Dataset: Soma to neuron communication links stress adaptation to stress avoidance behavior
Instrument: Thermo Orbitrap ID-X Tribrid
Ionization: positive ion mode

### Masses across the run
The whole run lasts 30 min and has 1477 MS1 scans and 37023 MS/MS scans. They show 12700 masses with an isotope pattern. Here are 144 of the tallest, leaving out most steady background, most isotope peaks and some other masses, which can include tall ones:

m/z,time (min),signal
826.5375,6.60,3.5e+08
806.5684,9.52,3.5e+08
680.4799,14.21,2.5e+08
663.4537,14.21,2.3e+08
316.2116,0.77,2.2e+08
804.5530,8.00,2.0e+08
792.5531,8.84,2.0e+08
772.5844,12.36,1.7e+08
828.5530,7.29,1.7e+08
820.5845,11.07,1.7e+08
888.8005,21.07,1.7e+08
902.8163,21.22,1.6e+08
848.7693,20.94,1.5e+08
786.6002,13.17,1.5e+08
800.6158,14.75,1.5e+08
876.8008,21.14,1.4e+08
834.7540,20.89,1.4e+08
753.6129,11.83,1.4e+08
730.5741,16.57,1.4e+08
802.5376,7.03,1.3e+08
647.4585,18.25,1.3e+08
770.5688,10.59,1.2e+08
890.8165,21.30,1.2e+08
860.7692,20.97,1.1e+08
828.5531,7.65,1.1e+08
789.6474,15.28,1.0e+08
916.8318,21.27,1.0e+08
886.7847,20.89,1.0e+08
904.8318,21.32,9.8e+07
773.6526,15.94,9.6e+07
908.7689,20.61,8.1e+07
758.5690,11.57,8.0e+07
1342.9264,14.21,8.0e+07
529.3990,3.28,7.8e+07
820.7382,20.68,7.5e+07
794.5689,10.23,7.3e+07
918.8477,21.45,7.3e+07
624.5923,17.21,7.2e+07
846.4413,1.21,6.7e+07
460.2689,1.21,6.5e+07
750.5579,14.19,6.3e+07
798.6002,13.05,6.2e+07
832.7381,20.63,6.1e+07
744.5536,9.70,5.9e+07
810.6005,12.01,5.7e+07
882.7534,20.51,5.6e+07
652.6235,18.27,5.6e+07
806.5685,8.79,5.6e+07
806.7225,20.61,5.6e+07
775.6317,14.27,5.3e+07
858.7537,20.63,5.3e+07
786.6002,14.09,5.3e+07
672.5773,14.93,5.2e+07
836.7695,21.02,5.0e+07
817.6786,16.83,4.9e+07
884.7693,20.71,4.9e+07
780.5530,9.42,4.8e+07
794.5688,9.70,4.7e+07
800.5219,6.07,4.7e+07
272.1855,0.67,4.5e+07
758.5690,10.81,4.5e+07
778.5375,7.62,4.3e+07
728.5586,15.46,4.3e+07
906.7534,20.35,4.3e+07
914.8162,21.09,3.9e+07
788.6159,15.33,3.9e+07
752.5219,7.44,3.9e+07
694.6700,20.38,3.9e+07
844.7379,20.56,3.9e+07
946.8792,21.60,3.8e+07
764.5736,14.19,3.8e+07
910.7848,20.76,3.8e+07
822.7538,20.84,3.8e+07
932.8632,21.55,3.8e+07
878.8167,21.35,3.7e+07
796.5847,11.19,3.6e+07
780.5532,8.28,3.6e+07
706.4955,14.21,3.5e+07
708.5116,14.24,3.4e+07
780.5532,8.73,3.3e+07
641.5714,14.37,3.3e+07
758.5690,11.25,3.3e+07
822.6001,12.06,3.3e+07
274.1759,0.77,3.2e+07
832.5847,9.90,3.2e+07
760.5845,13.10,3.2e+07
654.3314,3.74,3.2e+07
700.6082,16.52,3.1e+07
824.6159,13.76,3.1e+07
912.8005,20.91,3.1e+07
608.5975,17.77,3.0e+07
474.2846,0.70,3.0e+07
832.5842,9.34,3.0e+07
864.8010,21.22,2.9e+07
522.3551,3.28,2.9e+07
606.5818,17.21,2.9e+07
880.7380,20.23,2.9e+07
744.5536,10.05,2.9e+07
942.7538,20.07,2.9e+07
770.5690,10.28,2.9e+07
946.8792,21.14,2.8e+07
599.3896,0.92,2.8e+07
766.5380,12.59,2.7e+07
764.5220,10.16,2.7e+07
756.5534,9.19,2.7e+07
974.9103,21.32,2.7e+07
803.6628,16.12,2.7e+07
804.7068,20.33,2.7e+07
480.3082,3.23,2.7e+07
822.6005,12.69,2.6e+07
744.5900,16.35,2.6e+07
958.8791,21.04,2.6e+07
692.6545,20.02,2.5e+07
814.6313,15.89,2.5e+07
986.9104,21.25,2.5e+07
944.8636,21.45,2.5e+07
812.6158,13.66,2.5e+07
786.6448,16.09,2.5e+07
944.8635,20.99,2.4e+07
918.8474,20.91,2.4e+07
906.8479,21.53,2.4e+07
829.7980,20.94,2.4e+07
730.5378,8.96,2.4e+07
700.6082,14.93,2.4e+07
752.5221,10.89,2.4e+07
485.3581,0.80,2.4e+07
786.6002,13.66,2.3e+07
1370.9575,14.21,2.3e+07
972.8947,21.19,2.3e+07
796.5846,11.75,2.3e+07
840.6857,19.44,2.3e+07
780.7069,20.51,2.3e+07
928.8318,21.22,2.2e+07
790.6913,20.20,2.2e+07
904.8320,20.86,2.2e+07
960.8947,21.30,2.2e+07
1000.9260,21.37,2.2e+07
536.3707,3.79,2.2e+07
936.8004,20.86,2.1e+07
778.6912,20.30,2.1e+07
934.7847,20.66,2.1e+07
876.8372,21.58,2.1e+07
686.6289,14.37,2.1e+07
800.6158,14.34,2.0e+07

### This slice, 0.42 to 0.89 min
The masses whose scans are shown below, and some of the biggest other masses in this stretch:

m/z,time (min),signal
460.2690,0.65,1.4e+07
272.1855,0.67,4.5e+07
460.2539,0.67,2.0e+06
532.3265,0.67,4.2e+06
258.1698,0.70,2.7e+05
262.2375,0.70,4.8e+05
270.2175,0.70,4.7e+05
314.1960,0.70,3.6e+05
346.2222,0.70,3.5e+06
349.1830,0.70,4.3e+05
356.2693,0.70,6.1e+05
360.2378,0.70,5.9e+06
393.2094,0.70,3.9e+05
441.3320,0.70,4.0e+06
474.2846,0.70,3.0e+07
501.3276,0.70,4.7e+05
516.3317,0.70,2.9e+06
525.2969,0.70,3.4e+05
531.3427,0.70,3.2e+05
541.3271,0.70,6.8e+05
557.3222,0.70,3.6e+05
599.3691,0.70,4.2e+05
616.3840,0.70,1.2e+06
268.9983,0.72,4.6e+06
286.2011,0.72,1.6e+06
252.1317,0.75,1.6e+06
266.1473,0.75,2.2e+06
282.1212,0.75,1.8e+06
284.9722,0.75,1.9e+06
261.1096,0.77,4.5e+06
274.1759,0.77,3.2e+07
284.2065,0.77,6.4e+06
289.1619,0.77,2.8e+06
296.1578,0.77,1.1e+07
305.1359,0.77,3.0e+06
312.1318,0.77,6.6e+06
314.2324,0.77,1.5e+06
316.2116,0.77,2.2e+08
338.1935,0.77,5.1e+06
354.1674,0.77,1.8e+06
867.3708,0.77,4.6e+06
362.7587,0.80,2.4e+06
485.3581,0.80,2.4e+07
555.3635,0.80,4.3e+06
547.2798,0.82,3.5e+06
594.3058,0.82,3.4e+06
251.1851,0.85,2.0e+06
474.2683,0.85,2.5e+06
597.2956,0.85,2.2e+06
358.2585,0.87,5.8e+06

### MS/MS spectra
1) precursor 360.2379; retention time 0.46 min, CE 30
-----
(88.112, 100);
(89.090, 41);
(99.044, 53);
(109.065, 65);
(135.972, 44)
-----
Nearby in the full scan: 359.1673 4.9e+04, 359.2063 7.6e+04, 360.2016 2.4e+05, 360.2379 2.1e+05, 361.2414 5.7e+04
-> Composition C18H34NO6+; not identified further. Confidence 0.90.
Assigned peaks:
- m/z 109.065 C7H9O+
- m/z 99.044 C5H7O2+
- m/z 88.112 C5H14N+

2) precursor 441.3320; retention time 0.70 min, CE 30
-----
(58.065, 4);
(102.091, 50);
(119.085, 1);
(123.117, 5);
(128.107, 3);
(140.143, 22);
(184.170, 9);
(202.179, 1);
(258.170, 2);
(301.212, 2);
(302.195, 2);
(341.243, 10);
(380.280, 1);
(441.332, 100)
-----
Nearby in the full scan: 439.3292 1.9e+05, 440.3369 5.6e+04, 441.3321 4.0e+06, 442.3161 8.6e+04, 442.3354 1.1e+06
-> Composition C24H45N2O5+; not identified further. Confidence 0.99.
Assigned peaks:
- m/z 441.332 C24H45N2O5+ (precursor)
- m/z 341.243 C18H33N2O4+
- m/z 302.195 C15H28NO5+
- m/z 258.170 C13H24NO4+
- m/z 184.170 C11H22NO+
- m/z 140.143 C9H18N+
- m/z 128.107 C7H14NO+
- m/z 123.117 C9H15+
- m/z 102.091 C5H12NO+
- m/z 58.065 C3H8N+

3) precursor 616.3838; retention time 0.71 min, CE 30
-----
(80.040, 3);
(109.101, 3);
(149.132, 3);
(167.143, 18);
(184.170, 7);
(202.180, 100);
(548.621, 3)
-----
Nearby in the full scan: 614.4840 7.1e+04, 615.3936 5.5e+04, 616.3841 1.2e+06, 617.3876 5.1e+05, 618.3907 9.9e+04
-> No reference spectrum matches. Formula candidates: C35H54NO8+ 0.82. The first would be C35H53NO8 as [M+H]+. Assuming C35H54NO8+: fragment formulas: 202.180 C11H24NO2+, 184.170 C11H22NO+, 167.143 C11H19O+.

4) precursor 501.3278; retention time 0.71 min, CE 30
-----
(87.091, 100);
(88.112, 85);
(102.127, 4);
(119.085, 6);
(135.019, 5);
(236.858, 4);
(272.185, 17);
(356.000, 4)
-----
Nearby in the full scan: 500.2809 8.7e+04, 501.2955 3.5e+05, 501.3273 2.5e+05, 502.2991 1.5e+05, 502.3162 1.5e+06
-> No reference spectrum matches. Formula candidates: C24H45N4O7+ 0.48. Fragments with one fitting formula: 119.085 C9H11+, 88.112 C5H14N+, 87.091 C4H11N2+. The spectrum may be mixed.

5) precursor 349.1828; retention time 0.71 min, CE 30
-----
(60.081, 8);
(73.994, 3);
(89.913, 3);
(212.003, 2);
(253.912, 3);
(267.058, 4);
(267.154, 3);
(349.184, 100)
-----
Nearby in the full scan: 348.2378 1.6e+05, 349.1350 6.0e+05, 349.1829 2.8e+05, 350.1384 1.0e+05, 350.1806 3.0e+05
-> Composition C14H30NaO8+; not identified further. This ion alone may not settle the call. The spectrum may be mixed.

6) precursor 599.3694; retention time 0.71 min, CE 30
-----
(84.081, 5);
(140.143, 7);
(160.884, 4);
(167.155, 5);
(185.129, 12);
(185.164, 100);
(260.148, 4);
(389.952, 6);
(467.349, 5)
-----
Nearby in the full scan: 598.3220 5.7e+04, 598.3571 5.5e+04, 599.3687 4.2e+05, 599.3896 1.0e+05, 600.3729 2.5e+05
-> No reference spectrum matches. Formula candidates: C34H51N2O7+ 0.10. Fragments with one fitting formula: 140.143 C9H18N+.

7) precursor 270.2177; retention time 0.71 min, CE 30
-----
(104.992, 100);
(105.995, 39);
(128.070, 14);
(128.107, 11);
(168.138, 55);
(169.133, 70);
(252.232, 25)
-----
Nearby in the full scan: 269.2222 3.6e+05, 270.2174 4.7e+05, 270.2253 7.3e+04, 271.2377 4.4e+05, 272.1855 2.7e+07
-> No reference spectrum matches. No formula scored well. Fragments with one fitting formula: 169.133 C9H17N2O+, 168.138 C10H18NO+, 128.107 C7H14NO+.

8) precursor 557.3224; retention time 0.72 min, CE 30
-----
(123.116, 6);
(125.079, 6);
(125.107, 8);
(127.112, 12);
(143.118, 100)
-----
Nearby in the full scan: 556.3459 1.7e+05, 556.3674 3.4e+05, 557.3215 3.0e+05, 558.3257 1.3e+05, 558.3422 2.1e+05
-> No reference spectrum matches. Formula candidates: C31H45N2O7+ 0.13. Fragments with one fitting formula: 143.118 C7H15N2O+, 125.107 C7H13N2+, 123.116 C9H15+.

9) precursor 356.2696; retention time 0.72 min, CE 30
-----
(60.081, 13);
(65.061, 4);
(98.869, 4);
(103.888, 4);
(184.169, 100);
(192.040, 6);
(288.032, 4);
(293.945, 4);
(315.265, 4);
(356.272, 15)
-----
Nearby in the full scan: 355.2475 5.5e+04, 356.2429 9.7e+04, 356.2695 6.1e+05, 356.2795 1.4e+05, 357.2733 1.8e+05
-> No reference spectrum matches. Formula candidates: C22H34N3O+ 0.57. The first would be C22H33N3O as [M+H]+. Assuming C22H34N3O+: fragment formulas: 184.169 C11H22NO+, 60.081 C3H10N+.

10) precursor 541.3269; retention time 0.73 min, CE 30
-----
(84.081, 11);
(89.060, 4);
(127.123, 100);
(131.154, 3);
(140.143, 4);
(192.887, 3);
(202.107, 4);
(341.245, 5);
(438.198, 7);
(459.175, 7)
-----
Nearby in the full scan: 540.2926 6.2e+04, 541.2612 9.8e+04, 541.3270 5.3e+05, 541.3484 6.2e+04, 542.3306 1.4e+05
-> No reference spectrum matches. Formula candidates: C31H45N2O6+ 0.70. Assuming C31H45N2O6+: fragment formulas: 202.107 C9H16NO4+, 140.143 C9H18N+, 127.123 C7H15N2+, 84.081 C5H10N+.

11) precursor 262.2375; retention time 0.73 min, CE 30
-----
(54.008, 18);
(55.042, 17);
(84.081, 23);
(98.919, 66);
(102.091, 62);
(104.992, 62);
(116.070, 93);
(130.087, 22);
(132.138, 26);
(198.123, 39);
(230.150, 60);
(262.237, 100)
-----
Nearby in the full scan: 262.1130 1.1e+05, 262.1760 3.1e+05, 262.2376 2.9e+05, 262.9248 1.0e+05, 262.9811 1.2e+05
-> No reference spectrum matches. No formula scored well. Fragments with one fitting formula: 132.138 C7H18NO+, 102.091 C5H12NO+. The spectrum may be mixed.

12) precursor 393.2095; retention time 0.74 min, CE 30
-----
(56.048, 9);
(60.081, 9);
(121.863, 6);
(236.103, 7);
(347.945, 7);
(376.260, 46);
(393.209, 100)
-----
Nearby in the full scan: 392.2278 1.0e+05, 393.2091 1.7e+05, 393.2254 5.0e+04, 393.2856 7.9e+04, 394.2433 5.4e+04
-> Composition C16H34NaO9+; not identified further. This ion alone may not settle the call.

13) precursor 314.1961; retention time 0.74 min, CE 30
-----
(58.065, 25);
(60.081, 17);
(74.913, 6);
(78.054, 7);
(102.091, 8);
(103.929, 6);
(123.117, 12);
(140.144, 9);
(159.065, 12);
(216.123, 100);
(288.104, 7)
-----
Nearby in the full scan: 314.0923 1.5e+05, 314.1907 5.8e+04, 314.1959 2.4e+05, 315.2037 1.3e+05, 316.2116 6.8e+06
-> Ion formula probably C16H28NO5+. Confidence 0.90. The spectrum may be mixed.
Assigned peaks:
- m/z 216.123 C10H18NO4+ (C6H10O lost)
- m/z 159.065 C7H11O4+
- m/z 140.144 C9H18N+
- m/z 123.117 C9H15+
- m/z 102.091 C5H12NO+
- m/z 60.081 C3H10N+
- m/z 58.065 C3H8N+

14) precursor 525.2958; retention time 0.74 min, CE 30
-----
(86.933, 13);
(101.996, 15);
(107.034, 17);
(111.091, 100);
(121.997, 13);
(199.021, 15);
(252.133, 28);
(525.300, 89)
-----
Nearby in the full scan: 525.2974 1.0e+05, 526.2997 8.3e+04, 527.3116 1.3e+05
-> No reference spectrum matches. No formula scored well. Fragments with one fitting formula: 111.091 C6H11N2+, 107.034 C3H7O4+.

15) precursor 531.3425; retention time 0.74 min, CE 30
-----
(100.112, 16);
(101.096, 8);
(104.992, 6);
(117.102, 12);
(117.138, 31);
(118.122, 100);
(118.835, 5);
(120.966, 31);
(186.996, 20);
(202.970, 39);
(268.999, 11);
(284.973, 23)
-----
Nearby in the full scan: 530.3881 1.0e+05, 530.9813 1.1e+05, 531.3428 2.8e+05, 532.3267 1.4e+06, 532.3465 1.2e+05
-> Ion formula probably C30H47N2O6+. This ion alone may not settle the call. Confidence 0.79.
Assigned peaks:
- m/z 118.122 C6H16NO+
- m/z 117.138 C6H17N2+
- m/z 117.102 C5H13N2O+
- m/z 101.096 C6H13O+
- m/z 100.112 C6H14N+

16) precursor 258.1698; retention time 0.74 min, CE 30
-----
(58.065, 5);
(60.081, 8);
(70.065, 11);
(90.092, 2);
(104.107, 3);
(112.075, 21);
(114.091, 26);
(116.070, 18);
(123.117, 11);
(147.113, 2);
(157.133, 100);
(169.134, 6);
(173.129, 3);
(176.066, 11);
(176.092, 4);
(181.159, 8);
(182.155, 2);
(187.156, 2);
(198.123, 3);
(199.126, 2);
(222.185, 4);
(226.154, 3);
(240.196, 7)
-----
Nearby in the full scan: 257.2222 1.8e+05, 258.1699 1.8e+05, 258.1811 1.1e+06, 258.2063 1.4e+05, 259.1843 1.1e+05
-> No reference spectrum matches. No formula scored well. Fragments with one fitting formula: 123.117 C9H15+, 116.070 C5H10NO2+, 114.091 C6H12NO+, 112.075 C6H10NO+, 70.065 C4H8N+, 60.081 C3H10N+, 58.065 C3H8N+. The spectrum may be mixed.

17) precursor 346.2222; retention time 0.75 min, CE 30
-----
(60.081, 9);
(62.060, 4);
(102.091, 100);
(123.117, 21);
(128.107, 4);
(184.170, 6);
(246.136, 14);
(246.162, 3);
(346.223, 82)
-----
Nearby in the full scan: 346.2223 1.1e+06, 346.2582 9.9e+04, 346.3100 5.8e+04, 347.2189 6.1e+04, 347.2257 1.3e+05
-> Ion C17H32NO6+, likely [M+H]+ of C17H31NO6; structure open. Confidence 0.96.
Assigned peaks:
- m/z 346.223 C17H32NO6+ (precursor)
- m/z 184.170 C11H22NO+
- m/z 128.107 C7H14NO+
- m/z 123.117 C9H15+
- m/z 102.091 C5H12NO+
- m/z 62.060 C2H8NO+
- m/z 60.081 C3H10N+
Candidates for C17H31NO6 [M+H]+, with the chance of each:
- CC1(C)CC(OC(=O)CCC(=O)OCCO)CC(C)(C)N1CCO (in silico), p=16%
- CC1(C)CC(OCCOC(=O)CCC(=O)O)CC(C)(C)N1CCO (in silico), p=5%
- none of these, p=79%

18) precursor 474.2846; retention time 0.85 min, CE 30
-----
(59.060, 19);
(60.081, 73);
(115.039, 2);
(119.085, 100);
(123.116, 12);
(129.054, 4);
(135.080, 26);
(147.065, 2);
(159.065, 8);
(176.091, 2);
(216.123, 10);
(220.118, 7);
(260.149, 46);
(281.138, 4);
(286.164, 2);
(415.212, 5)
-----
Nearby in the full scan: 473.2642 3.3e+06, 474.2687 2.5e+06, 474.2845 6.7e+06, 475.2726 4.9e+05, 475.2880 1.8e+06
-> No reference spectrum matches. Formula candidates: C27H40NO6+ 0.86. Assuming C27H40NO6+: assigned product ions: 281.138 C15H21O5+, 260.149 C12H22NO5+, 220.118 C9H18NO5+, 216.123 C10H18NO4+, 159.065 C7H11O4+, 135.080 C9H11O+, 129.054 C6H9O3+, 123.116 C9H15+, 119.085 C9H11+, 60.081 C3H10N+.

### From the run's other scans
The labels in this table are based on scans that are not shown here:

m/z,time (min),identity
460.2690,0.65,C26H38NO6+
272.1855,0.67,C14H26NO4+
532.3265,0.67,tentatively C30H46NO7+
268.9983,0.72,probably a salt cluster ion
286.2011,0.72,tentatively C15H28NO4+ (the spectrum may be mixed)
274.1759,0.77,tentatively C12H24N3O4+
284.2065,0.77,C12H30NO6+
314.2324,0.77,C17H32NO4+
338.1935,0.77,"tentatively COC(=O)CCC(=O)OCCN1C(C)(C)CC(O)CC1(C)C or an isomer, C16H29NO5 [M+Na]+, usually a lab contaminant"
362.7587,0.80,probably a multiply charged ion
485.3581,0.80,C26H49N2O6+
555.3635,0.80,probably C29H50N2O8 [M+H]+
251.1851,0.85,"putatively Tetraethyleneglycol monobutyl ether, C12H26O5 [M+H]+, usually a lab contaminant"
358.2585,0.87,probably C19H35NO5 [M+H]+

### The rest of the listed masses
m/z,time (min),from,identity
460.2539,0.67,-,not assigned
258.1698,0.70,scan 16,not assigned
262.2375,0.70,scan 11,not assigned
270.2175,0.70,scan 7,not assigned
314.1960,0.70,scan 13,tentatively C16H28NO5+ (the spectrum may be mixed)
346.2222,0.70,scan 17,probably C17H31NO6 [M+H]+
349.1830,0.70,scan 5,probably C14H30NaO8+ (the spectrum may be mixed)
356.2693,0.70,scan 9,not assigned
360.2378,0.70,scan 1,C18H34NO6+
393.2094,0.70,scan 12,probably C16H34NaO9+
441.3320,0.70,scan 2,C24H45N2O5+
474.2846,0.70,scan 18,not assigned
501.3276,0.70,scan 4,not assigned
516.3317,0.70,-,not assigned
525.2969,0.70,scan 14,not assigned
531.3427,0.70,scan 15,tentatively C30H47N2O6+
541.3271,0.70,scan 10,not assigned
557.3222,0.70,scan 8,not assigned
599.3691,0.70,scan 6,not assigned
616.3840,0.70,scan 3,not assigned
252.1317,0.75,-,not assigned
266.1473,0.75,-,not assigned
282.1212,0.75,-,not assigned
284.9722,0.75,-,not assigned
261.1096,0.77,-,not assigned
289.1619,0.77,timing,probably [M+Na]+ of the molecule that gives 284.2065 (C12H26O6)
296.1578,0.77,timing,probably [M+Na]+ of the molecule that gives 274.1759 (tentatively C12H23N3O4)
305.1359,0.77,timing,probably [M+K]+ of the molecule that gives 284.2065 (C12H26O6)
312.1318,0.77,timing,probably [M+K]+ of the molecule that gives 274.1759 (tentatively C12H23N3O4)
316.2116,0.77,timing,"probably [M+H]+ of the molecule that gives 338.1935 (tentatively COC(=O)CCC(=O)OCCN1C(C)(C)CC(O)CC1(C)C or an isomer), usually a lab contaminant"
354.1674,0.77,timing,"probably [M+K]+ of the molecule that gives 338.1935 (tentatively COC(=O)CCC(=O)OCCN1C(C)(C)CC(O)CC1(C)C or an isomer), usually a lab contaminant"
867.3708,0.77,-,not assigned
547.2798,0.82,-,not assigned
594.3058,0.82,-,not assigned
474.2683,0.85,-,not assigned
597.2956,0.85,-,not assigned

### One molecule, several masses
- At 0.77 min, 3 masses probably come from one molecule, tentatively COC(=O)CCC(=O)OCCN1C(C)(C)CC(O)CC1(C)C or an isomer (C16H29NO5), usually a lab contaminant: 338.1935 [M+Na]+, 316.2116 [M+H]+ and 354.1674 [M+K]+.
- At 0.77 min, 3 masses probably come from one molecule, C12H23N3O4: 274.1759 [M+H]+, 296.1578 [M+Na]+ and 312.1318 [M+K]+.
- At 0.77 min, 3 masses probably come from one molecule, C12H26O6: 284.2065 [M+NH4]+, 289.1619 [M+Na]+ and 305.1359 [M+K]+.